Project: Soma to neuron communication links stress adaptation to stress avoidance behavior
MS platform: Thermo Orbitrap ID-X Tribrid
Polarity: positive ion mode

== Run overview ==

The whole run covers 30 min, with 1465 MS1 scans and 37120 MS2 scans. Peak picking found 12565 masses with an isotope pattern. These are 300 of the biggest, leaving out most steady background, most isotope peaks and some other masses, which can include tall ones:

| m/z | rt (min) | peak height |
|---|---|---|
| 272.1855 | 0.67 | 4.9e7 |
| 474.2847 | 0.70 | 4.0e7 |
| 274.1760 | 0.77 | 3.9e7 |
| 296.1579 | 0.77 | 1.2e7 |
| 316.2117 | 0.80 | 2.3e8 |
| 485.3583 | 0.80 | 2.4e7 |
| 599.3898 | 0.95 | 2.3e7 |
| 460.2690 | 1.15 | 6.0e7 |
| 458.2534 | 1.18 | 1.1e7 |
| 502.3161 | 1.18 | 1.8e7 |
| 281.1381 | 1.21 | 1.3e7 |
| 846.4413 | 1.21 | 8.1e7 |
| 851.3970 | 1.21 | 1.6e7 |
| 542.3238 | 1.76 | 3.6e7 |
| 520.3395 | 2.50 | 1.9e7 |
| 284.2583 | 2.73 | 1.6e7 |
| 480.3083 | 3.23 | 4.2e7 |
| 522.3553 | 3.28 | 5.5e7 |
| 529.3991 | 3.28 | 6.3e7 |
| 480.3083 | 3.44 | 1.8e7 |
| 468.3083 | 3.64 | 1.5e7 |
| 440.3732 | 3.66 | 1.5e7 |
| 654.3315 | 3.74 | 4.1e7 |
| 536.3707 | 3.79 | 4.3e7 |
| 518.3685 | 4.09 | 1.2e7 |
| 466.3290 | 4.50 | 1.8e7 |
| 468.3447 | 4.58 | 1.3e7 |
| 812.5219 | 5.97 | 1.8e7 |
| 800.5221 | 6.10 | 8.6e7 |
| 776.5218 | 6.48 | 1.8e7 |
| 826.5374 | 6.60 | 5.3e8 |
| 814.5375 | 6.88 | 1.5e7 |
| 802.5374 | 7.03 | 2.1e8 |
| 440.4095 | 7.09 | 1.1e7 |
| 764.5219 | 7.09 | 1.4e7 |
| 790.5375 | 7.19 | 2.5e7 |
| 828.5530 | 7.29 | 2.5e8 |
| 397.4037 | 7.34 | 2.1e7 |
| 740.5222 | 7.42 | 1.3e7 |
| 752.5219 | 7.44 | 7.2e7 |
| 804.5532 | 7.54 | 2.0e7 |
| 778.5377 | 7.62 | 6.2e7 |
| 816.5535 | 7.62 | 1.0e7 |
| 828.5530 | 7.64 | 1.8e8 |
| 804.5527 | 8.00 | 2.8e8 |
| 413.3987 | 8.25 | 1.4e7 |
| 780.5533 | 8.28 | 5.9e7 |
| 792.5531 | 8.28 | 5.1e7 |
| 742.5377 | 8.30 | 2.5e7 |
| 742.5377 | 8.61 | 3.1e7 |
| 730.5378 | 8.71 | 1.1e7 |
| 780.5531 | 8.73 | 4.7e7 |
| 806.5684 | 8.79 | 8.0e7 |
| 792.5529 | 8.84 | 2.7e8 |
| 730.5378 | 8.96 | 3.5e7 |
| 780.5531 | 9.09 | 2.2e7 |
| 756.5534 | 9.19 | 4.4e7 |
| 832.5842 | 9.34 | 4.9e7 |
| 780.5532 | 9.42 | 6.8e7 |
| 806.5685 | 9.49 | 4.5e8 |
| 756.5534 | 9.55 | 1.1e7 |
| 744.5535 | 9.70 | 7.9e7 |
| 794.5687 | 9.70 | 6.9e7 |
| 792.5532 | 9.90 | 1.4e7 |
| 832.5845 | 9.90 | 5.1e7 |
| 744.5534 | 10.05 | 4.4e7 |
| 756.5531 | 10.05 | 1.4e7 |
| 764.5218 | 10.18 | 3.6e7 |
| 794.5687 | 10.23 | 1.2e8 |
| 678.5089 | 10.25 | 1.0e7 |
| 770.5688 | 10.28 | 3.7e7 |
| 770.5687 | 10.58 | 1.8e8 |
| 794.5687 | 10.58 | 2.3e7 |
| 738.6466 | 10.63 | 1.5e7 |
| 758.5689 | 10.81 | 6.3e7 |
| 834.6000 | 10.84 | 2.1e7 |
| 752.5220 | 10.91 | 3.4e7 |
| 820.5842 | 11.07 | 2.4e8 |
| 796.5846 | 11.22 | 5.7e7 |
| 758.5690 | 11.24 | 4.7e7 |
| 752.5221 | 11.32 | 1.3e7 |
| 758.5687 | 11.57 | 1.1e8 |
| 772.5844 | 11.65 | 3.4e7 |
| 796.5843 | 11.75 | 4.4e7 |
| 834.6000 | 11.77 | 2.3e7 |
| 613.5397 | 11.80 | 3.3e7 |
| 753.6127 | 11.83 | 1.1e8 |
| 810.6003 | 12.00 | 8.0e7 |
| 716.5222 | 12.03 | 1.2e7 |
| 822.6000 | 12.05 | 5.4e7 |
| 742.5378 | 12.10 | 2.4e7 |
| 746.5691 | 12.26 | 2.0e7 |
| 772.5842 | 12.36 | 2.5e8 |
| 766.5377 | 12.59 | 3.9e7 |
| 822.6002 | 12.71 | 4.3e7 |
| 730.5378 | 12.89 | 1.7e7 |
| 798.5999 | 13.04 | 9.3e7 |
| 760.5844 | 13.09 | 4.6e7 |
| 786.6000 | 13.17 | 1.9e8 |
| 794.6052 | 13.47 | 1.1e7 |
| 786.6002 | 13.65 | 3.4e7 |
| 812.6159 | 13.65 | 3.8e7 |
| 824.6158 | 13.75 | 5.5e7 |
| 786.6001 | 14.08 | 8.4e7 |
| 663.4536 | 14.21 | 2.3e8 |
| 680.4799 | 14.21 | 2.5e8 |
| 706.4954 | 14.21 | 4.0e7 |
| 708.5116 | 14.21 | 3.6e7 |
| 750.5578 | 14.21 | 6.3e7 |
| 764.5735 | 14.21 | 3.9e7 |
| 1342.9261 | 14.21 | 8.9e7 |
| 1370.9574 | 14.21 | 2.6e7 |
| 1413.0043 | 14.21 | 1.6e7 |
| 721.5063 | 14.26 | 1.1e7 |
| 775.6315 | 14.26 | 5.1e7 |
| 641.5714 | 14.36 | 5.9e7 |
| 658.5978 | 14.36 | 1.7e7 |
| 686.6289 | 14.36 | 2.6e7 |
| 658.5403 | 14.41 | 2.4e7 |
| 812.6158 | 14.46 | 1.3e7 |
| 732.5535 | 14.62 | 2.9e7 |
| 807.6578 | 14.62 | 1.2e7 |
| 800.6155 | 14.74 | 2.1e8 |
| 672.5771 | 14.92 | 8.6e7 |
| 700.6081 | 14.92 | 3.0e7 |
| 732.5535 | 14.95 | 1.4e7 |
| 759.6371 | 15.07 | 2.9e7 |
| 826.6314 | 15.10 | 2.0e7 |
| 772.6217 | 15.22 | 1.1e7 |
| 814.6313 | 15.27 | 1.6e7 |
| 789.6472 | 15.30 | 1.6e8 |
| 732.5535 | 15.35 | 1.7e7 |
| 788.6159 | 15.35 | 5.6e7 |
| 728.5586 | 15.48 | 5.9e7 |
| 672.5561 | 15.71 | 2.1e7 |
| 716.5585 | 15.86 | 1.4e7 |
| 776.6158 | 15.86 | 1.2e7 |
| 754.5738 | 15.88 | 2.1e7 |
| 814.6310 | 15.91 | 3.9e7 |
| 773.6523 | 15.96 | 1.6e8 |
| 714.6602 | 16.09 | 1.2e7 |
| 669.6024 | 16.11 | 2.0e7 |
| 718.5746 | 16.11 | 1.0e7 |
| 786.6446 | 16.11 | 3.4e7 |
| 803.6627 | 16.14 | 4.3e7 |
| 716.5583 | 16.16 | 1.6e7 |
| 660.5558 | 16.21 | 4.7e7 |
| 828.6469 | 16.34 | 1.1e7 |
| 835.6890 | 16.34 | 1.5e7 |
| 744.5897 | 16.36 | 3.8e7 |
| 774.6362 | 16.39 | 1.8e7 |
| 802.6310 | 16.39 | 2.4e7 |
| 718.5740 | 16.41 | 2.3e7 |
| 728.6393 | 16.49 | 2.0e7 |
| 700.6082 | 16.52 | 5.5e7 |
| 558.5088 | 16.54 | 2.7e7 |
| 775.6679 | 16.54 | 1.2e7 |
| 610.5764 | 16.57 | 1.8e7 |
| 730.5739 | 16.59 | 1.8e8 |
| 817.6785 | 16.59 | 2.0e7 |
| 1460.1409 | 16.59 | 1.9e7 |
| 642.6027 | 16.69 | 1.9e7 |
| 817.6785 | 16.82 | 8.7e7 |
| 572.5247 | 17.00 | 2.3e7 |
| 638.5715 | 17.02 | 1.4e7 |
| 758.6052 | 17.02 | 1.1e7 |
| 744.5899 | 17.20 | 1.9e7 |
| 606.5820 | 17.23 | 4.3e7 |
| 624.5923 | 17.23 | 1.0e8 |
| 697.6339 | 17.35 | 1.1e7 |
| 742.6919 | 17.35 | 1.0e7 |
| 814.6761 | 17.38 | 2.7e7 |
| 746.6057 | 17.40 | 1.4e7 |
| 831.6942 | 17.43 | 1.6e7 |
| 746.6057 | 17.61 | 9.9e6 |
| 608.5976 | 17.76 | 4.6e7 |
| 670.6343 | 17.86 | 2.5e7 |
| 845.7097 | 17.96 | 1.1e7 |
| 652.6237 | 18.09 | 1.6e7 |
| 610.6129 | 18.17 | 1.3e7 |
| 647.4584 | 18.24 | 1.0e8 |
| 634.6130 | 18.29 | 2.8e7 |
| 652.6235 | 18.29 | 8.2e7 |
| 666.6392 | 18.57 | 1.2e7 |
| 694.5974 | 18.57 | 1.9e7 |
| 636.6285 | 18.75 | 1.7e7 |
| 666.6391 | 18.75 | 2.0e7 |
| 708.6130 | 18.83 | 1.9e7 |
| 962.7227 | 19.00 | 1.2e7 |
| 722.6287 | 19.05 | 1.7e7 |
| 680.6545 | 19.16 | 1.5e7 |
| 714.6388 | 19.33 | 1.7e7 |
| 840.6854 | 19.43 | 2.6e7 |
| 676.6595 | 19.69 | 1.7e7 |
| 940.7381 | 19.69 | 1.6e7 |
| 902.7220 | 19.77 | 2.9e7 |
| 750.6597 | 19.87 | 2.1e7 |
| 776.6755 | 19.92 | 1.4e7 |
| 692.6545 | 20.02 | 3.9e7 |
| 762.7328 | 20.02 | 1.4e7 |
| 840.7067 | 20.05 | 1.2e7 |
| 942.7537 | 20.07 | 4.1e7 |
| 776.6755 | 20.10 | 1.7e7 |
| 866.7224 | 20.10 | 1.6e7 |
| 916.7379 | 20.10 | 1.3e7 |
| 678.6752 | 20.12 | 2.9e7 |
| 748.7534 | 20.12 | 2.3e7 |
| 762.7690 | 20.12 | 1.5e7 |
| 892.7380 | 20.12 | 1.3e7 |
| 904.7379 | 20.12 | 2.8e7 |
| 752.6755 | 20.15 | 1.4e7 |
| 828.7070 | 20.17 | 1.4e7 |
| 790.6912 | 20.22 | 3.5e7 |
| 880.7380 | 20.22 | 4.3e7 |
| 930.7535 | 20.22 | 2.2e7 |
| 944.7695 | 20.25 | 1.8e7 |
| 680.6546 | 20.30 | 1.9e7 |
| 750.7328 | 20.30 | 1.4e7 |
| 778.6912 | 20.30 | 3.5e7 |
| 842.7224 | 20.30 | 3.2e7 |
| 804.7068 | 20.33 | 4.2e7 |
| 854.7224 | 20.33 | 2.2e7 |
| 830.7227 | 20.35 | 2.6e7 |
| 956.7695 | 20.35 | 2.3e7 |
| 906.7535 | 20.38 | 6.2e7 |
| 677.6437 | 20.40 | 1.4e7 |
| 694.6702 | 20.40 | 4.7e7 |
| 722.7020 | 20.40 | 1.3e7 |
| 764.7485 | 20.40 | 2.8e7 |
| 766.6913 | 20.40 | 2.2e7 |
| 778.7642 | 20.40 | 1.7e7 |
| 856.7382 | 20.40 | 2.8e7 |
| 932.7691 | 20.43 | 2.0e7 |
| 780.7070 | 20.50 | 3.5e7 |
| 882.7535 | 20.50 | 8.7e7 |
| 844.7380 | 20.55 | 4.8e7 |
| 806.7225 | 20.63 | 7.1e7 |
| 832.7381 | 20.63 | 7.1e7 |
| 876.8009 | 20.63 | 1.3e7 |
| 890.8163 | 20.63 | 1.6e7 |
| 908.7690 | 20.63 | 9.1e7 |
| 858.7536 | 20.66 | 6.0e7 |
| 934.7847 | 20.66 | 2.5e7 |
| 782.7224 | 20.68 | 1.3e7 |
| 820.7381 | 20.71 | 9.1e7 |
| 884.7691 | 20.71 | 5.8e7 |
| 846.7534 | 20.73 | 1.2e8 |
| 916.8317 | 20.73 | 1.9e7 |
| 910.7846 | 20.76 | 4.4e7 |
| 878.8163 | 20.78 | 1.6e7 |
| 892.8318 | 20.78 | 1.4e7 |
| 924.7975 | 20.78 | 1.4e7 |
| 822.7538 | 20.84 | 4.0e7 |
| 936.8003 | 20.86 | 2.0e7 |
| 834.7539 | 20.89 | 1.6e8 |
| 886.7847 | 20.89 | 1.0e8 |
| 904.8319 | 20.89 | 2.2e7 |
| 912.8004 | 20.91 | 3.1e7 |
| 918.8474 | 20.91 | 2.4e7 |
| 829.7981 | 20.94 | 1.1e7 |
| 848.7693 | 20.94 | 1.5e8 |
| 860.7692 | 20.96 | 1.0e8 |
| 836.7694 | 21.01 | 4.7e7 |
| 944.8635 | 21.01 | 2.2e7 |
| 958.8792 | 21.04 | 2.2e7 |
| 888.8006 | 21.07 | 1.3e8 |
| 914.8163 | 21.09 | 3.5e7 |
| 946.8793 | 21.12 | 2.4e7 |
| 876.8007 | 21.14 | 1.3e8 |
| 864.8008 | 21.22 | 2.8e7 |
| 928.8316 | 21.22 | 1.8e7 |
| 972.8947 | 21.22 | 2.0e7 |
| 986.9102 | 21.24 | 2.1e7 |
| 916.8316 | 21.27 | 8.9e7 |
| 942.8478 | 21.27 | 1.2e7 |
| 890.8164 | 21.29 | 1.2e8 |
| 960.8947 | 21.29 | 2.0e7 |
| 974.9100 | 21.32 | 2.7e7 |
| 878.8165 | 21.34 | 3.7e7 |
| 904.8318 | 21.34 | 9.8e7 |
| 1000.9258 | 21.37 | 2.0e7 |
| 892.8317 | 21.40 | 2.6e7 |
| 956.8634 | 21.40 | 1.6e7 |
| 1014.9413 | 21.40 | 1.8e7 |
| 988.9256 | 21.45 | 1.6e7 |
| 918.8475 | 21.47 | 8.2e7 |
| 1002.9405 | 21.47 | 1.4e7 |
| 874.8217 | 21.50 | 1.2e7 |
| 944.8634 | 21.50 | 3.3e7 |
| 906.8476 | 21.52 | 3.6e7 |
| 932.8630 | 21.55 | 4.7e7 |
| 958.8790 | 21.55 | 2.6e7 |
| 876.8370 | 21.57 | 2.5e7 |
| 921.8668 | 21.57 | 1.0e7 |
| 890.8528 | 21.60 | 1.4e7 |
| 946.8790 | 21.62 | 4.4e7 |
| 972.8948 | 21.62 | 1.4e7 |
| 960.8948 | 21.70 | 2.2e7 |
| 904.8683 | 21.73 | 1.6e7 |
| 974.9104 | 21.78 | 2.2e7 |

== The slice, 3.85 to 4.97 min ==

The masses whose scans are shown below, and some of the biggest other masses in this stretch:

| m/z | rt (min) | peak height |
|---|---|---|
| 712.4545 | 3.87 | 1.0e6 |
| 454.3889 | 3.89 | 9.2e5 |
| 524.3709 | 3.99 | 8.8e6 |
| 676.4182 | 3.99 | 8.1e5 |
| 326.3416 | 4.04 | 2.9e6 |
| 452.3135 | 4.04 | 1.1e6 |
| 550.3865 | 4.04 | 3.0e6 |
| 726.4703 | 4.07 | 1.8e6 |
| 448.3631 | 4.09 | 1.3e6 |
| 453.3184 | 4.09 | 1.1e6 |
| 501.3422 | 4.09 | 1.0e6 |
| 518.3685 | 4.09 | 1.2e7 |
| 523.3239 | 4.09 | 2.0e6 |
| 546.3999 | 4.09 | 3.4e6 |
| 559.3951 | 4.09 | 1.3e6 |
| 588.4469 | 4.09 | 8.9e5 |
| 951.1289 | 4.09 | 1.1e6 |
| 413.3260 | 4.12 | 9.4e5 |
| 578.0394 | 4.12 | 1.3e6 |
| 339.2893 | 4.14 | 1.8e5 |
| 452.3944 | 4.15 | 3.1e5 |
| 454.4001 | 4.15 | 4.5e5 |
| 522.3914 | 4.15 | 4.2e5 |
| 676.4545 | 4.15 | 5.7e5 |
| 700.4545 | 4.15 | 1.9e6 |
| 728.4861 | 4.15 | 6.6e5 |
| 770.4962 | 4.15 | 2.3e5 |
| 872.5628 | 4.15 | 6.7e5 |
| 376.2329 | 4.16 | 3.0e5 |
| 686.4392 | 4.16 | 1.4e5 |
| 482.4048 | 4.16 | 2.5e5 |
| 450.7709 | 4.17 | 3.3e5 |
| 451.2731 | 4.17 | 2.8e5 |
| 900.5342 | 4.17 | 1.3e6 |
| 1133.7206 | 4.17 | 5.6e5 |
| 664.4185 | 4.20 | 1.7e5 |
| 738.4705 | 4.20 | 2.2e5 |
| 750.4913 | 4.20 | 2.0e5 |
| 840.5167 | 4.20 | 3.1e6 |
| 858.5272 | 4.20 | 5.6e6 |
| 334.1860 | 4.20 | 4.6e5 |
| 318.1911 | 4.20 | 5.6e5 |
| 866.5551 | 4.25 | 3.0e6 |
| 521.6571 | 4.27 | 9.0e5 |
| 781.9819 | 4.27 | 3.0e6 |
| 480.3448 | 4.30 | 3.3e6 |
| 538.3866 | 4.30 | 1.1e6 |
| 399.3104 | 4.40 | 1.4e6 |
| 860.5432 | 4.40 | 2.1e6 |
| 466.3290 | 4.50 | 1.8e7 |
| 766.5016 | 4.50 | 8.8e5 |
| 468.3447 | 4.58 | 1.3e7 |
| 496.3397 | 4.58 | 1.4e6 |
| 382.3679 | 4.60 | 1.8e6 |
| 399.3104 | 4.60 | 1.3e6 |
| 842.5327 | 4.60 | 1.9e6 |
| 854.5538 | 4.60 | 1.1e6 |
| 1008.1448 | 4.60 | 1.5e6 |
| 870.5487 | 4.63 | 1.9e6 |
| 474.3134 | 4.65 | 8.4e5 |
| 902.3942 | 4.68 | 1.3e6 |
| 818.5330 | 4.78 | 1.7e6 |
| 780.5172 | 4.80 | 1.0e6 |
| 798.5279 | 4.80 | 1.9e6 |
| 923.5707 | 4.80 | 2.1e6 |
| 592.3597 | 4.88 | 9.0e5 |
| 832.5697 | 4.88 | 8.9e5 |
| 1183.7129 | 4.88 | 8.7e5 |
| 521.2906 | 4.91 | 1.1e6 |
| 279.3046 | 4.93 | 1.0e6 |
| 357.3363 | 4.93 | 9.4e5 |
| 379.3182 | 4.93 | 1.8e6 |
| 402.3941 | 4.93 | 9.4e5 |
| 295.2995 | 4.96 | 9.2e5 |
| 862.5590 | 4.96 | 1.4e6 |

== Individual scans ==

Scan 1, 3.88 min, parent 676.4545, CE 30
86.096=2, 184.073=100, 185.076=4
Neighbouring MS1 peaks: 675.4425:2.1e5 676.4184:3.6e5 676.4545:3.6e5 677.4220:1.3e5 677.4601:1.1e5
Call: C35H67NO9P+; most likely C35H66NO9P as [M+H]+. No structure assigned. Likely class: Glycerophospholipids. The spectrum may be mixed.
Peak formulas, by exact mass:
  m/z 184.073 C5H15NO4P+

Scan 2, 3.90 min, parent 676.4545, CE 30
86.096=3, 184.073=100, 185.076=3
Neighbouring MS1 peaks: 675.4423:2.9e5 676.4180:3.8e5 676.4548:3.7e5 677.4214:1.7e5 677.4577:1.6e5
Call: Ion formula probably C35H67NO9P+. The spectrum may be mixed.
Peak formulas, by exact mass:
  m/z 184.073 C5H15NO4P+

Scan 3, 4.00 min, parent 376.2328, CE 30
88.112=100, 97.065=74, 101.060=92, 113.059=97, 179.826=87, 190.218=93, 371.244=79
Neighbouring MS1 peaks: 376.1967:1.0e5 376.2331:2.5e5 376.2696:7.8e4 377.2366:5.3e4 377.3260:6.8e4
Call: Ion formula probably C18H34NO7+.
Peak formulas, by exact mass:
  m/z 88.112 C5H14N+
  m/z 97.065 C6H9O+
  m/z 101.060 C5H9O2+
  m/z 113.059 C6H9O2+

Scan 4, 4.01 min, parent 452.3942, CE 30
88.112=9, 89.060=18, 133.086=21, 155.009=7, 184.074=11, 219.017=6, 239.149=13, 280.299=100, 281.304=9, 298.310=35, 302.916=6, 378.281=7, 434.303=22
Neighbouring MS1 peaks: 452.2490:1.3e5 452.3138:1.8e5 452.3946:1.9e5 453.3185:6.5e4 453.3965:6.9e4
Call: Ion formula probably C24H54NO6+. The spectrum may be mixed.

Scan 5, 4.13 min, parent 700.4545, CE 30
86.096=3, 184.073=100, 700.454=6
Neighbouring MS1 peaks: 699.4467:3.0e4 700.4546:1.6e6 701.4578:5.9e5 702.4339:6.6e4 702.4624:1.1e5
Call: Probably PS 31:2, C37H68NO10P, as [M+H-H2O]+. This scan alone may not settle the call.
Peak formulas, by exact mass:
  m/z 184.073 C5H15NO4P+
  m/z 700.454 C37H67NO9P+ precursor

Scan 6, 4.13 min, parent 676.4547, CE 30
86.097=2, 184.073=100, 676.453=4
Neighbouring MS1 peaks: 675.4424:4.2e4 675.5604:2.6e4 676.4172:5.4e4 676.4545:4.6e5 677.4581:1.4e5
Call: C35H67NO9P+; most likely C35H66NO9P as [M+H]+. No structure assigned. Likely class: Glycerophospholipids.
Peak formulas, by exact mass:
  m/z 184.073 C5H15NO4P+
  m/z 676.453 C35H67NO9P+ precursor

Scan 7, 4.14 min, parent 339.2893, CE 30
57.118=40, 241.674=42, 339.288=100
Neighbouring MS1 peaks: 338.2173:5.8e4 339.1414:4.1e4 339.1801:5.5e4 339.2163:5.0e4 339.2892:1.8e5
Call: Ion formula probably C21H39O3+. This scan alone may not settle the call. The spectrum may be mixed.

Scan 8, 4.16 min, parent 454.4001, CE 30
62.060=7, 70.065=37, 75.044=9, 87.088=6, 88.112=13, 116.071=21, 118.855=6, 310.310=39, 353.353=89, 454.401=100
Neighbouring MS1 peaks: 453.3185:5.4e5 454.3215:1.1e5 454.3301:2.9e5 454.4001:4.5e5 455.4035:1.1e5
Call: Candidate ion formulas, none certain: C26H52N3O3+ 0.92. If right, neutral C26H51N3O3, [M+H]+. If C26H52N3O3+: fragment formulas: 353.353 C22H45N2O+, 310.310 C20H40NO+, 116.071 C5H10NO2+, 88.112 C5H14N+, 75.044 C3H7O2+, 70.065 C4H8N+, 62.060 C2H8NO+. The spectrum may be mixed.

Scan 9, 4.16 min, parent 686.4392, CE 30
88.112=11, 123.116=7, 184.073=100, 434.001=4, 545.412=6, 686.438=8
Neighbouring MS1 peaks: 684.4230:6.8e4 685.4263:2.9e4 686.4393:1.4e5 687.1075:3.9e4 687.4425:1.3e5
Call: Small ions: 123.116 C9H15+, 88.112 C5H14N+.

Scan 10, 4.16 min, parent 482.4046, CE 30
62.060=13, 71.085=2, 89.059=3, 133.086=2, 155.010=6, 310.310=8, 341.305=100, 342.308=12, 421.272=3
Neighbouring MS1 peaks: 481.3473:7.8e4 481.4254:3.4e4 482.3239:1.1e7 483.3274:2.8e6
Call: The ion is C25H56NO7+. This scan alone may not settle the call. Much of the strong signal is not assigned to this ion. The spectrum may be mixed.

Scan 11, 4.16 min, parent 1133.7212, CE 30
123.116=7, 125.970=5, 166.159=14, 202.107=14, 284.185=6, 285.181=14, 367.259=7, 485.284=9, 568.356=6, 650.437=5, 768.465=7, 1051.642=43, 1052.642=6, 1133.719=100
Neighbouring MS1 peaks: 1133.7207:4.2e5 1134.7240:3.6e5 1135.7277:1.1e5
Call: Small ions: 166.159 C11H20N+, 123.116 C9H15+.

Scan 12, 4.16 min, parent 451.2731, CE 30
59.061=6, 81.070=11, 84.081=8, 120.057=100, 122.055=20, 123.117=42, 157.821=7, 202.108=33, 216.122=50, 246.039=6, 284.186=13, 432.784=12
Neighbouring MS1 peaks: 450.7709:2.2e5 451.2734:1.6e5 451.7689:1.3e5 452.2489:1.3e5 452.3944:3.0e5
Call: Small ions: 123.117 C9H15+, 81.070 C6H9+, 59.061 C2H7N2+. The spectrum may be mixed.

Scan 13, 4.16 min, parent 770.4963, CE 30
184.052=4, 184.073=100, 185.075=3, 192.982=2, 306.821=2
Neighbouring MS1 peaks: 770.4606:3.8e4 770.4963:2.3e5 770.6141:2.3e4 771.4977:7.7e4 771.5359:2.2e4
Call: Probably PS 35:4, C41H72NO10P, as [M+H]+.
Peak formulas, by exact mass:
  m/z 184.073 C5H15NO4P+

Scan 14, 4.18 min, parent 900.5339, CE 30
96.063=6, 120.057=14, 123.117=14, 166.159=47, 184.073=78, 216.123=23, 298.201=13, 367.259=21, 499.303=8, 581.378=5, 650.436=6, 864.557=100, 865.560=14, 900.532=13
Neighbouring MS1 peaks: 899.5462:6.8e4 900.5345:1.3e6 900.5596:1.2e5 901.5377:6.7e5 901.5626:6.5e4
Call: Mass differences fit HCl to 864.557. Small ions: 166.159 C11H20N+, 123.117 C9H15+.

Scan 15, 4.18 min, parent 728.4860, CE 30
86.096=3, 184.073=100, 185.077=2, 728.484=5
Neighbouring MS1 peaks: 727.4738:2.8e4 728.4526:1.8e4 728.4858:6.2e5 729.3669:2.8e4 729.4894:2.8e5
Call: Tentatively the lipid PS O-33:4 (C39H70NO9P, [M+H]+). This scan alone may not settle the call.
Peak formulas, by exact mass:
  m/z 184.073 C5H15NO4P+
  m/z 728.484 C39H71NO9P+ precursor

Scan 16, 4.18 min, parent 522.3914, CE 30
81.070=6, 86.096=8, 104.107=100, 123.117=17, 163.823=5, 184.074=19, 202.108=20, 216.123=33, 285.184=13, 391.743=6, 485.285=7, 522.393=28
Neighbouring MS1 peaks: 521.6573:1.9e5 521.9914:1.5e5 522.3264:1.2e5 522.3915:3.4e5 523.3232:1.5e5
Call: Probably LPC O-19:1, C27H56NO6P, as [M+H]+. The spectrum may be mixed.
Peak formulas, by exact mass:
  m/z 81.070 C6H9+
  m/z 86.096 C5H12N+
  m/z 104.107 C5H14NO+
  m/z 123.117 C9H15+
  m/z 184.074 C5H15NO4P+
  m/z 285.184 C19H25O2+
  m/z 522.393 C27H57NO6P+ precursor

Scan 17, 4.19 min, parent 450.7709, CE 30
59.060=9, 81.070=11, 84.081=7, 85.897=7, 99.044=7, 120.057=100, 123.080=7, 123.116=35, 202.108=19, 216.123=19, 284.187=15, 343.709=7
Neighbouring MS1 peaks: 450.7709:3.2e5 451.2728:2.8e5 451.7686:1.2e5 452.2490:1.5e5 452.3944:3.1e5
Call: Small ions: 123.116 C9H15+, 123.080 C8H11O+, 99.044 C5H7O2+, 84.081 C5H10N+, 81.070 C6H9+, 59.060 C2H7N2+. The spectrum may be mixed.

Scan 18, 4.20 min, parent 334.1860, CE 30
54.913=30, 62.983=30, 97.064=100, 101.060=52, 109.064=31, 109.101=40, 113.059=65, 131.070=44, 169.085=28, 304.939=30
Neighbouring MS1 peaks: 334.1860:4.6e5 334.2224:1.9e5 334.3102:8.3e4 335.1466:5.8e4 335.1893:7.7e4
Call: C15H28NO7+; most likely C15H24O7 as [M+NH4]+. No structure assigned.
Peak formulas, by exact mass:
  m/z 97.064 C6H9O+
  m/z 101.060 C5H9O2+
  m/z 109.064 C7H9O+
  m/z 109.101 C8H13+
  m/z 113.059 C6H9O2+
  m/z 131.070 C6H11O3+
  m/z 169.085 C9H13O3+

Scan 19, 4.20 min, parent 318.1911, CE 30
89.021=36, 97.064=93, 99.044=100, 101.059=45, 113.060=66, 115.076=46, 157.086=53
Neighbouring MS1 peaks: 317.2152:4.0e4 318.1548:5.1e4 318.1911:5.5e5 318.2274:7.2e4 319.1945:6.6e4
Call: C15H28NO6+; most likely C15H24O6 as [M+NH4]+. No structure assigned.
Peak formulas, by exact mass:
  m/z 97.064 C6H9O+
  m/z 99.044 C5H7O2+
  m/z 101.059 C5H9O2+
  m/z 113.060 C6H9O2+
  m/z 115.076 C6H11O2+
  m/z 157.086 C8H13O3+

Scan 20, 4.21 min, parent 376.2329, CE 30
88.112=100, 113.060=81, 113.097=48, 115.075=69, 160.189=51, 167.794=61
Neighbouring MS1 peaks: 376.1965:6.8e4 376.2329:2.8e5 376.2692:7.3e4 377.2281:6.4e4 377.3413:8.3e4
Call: Ion formula probably C18H34NO7+. This scan alone may not settle the call.
Peak formulas, by exact mass:
  m/z 88.112 C5H14N+
  m/z 113.060 C6H9O2+
  m/z 115.075 C6H11O2+

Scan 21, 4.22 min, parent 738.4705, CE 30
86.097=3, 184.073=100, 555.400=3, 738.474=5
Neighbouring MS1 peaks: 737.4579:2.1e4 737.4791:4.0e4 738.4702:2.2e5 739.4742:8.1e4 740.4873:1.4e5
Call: Ion formula probably C40H69NO9P+. Another ion of the same compound would help confirm this.
Peak formulas, by exact mass:
  m/z 184.073 C5H15NO4P+
  m/z 738.474 C40H69NO9P+ precursor

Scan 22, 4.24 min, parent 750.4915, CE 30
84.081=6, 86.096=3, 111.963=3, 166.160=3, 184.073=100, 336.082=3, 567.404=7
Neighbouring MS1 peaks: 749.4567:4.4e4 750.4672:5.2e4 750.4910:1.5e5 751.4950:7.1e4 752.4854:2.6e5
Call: Candidate ion formulas, none certain: C38H73NO11P+ 0.56. If right, neutral C38H72NO11P, [M+H]+. If C38H73NO11P+: assigned ions: 567.404 C36H55O5+, 184.073 C5H15NO4P+, 84.081 C5H10N+.

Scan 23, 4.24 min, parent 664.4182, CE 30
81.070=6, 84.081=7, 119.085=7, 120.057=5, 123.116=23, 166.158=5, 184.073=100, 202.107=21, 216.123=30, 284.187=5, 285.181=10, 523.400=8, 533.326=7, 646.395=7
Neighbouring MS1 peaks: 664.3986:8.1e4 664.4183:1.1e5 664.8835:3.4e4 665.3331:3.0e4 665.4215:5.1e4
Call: Small ions: 166.158 C11H20N+, 123.116 C9H15+, 119.085 C9H11+, 84.081 C5H10N+, 81.070 C6H9+. The spectrum may be mixed.

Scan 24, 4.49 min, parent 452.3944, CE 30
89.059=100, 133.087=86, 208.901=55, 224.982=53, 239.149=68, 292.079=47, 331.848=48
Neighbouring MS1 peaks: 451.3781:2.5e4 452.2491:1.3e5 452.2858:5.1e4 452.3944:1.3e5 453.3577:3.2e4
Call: Ion formula probably C24H54NO6+. The spectrum may be mixed.
Peak formulas, by exact mass:
  m/z 239.149 C10H23O6+
Structure candidates for C24H50O6 [M+NH4]+, most likely first:
  CCCCCCCCCCCCCCOCCOCCOCCOCCOCCO (26%)
  something else (74%)

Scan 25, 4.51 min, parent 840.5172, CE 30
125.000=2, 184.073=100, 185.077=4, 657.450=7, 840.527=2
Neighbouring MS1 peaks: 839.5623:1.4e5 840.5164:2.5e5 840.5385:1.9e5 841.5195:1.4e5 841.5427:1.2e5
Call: Ion formula probably C46H76NNaO9P+. Likely class: Glycerophospholipids. Another ion of the same compound would help confirm this.
Peak formulas, by exact mass:
  m/z 657.450 C43H61O5+

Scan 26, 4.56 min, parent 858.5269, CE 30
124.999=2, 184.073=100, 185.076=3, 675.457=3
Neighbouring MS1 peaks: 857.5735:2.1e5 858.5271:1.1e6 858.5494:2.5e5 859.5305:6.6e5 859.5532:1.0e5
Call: Ion formula probably C46H78NNaO10P+. Another ion of the same compound would help confirm this.

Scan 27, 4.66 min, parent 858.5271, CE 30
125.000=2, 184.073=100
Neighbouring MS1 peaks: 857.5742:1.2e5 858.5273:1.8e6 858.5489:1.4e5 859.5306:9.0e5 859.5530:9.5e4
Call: Ion formula probably C46H78NNaO10P+. Another ion of the same compound would help confirm this.

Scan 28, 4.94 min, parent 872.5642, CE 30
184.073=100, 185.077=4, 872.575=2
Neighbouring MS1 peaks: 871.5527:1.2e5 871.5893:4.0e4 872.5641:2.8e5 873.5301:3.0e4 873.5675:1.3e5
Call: Ion formula probably C46H83NO12P+.
Peak formulas, by exact mass:
  m/z 184.073 C5H15NO4P+

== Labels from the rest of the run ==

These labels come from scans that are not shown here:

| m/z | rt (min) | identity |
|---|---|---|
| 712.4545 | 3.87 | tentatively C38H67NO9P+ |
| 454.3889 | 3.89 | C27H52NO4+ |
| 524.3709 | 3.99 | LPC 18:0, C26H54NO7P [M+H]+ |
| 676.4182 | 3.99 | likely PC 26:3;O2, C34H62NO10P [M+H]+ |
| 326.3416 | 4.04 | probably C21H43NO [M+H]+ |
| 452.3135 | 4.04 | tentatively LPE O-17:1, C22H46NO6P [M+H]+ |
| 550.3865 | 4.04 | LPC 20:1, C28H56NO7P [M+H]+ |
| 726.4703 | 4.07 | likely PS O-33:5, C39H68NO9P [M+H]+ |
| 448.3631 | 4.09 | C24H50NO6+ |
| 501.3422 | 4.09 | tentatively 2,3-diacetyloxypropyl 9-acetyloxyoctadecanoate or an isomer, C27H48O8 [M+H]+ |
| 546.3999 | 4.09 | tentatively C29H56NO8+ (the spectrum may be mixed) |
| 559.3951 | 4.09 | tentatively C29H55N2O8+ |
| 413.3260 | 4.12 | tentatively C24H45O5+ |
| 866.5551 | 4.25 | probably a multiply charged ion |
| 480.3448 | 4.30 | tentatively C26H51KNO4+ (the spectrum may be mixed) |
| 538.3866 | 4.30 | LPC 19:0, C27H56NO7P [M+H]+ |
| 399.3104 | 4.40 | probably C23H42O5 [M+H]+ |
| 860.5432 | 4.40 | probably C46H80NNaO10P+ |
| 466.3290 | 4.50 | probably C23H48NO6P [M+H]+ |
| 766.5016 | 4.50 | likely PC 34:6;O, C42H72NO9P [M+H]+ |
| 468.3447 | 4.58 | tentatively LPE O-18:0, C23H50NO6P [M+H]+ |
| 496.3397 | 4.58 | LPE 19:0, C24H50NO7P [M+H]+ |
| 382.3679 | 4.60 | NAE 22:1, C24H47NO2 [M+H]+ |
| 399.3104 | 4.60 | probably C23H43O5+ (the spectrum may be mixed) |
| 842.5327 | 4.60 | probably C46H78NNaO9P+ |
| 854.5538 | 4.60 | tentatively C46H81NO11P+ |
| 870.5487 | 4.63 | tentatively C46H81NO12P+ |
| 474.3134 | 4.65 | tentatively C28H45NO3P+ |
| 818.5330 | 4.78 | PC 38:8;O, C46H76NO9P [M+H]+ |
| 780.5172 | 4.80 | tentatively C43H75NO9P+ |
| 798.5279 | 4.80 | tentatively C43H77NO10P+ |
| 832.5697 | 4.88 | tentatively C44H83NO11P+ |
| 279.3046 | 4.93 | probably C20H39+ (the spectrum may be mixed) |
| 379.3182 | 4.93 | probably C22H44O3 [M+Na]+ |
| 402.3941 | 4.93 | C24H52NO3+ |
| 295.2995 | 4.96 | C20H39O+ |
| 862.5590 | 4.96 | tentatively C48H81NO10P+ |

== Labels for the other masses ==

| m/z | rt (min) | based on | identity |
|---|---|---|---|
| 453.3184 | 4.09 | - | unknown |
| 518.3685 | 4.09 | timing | probably [M+NH4]+ of the molecule that gives 501.3422 (C27H48O8) |
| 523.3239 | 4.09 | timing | probably [M+Na]+ of the molecule that gives 501.3422 (C27H48O8) |
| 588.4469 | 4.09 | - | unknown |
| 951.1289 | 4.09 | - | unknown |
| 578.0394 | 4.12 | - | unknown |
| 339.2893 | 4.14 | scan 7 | tentatively C21H39O3+ (the spectrum may be mixed) |
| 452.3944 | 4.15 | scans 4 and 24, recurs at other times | tentatively C24H54NO6+ (the spectrum may be mixed) (perhaps background, or a peak's tail) |
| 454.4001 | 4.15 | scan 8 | unknown |
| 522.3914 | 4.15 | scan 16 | likely LPC O-19:1, C27H56NO6P [M+H]+ (the spectrum may be mixed) |
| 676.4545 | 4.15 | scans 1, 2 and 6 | probably C35H66NO9P [M+H]+ (the spectrum may be mixed) |
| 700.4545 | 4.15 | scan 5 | likely PS 31:2, C37H68NO10P [M+H-H2O]+ |
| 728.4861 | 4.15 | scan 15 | tentatively PS O-33:4, C39H70NO9P [M+H]+ |
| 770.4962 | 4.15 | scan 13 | likely PS 35:4, C41H72NO10P [M+H]+ |
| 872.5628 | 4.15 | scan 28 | tentatively C46H83NO12P+ |
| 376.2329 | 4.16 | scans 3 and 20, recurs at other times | tentatively C18H34NO7+ (perhaps background, or a peak's tail) |
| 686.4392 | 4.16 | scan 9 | unknown |
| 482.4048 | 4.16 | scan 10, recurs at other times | probably C25H56NO7+ (the spectrum may be mixed) (perhaps background, or a peak's tail) |
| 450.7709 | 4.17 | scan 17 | unknown |
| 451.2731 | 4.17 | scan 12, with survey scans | probably an isotope peak of 450.7709 |
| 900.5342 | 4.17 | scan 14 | unknown |
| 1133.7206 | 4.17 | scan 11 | unknown |
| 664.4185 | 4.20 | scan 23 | unknown |
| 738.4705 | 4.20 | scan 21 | tentatively C40H69NO9P+ |
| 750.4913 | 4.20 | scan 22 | unknown |
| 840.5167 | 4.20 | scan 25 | tentatively C46H76NNaO9P+ |
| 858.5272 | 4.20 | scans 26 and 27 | tentatively C46H78NNaO10P+ |
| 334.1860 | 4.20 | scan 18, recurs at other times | probably C15H24O7 [M+NH4]+ (perhaps background, or a peak's tail) |
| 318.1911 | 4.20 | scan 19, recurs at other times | probably C15H24O6 [M+NH4]+ (perhaps background, or a peak's tail) |
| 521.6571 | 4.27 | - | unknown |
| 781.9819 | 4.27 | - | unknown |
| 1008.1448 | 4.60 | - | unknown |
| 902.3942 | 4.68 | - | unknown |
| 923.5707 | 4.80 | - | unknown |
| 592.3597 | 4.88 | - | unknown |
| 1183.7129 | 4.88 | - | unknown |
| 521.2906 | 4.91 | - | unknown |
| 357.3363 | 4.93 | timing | probably [M+H]+ of the molecule that gives 379.3182 (C22H44O3) |

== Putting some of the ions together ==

- At 4.09 min, 3 masses probably come from one molecule, tentatively 2,3-diacetyloxypropyl 9-acetyloxyoctadecanoate or an isomer (C27H48O8): 501.3422 [M+H]+, 523.3239 [M+Na]+ and 518.3685 [M+NH4]+.
- At 4.93 min, 2 masses probably come from one molecule, C22H44O3: 379.3182 [M+Na]+ and 357.3363 [M+H]+.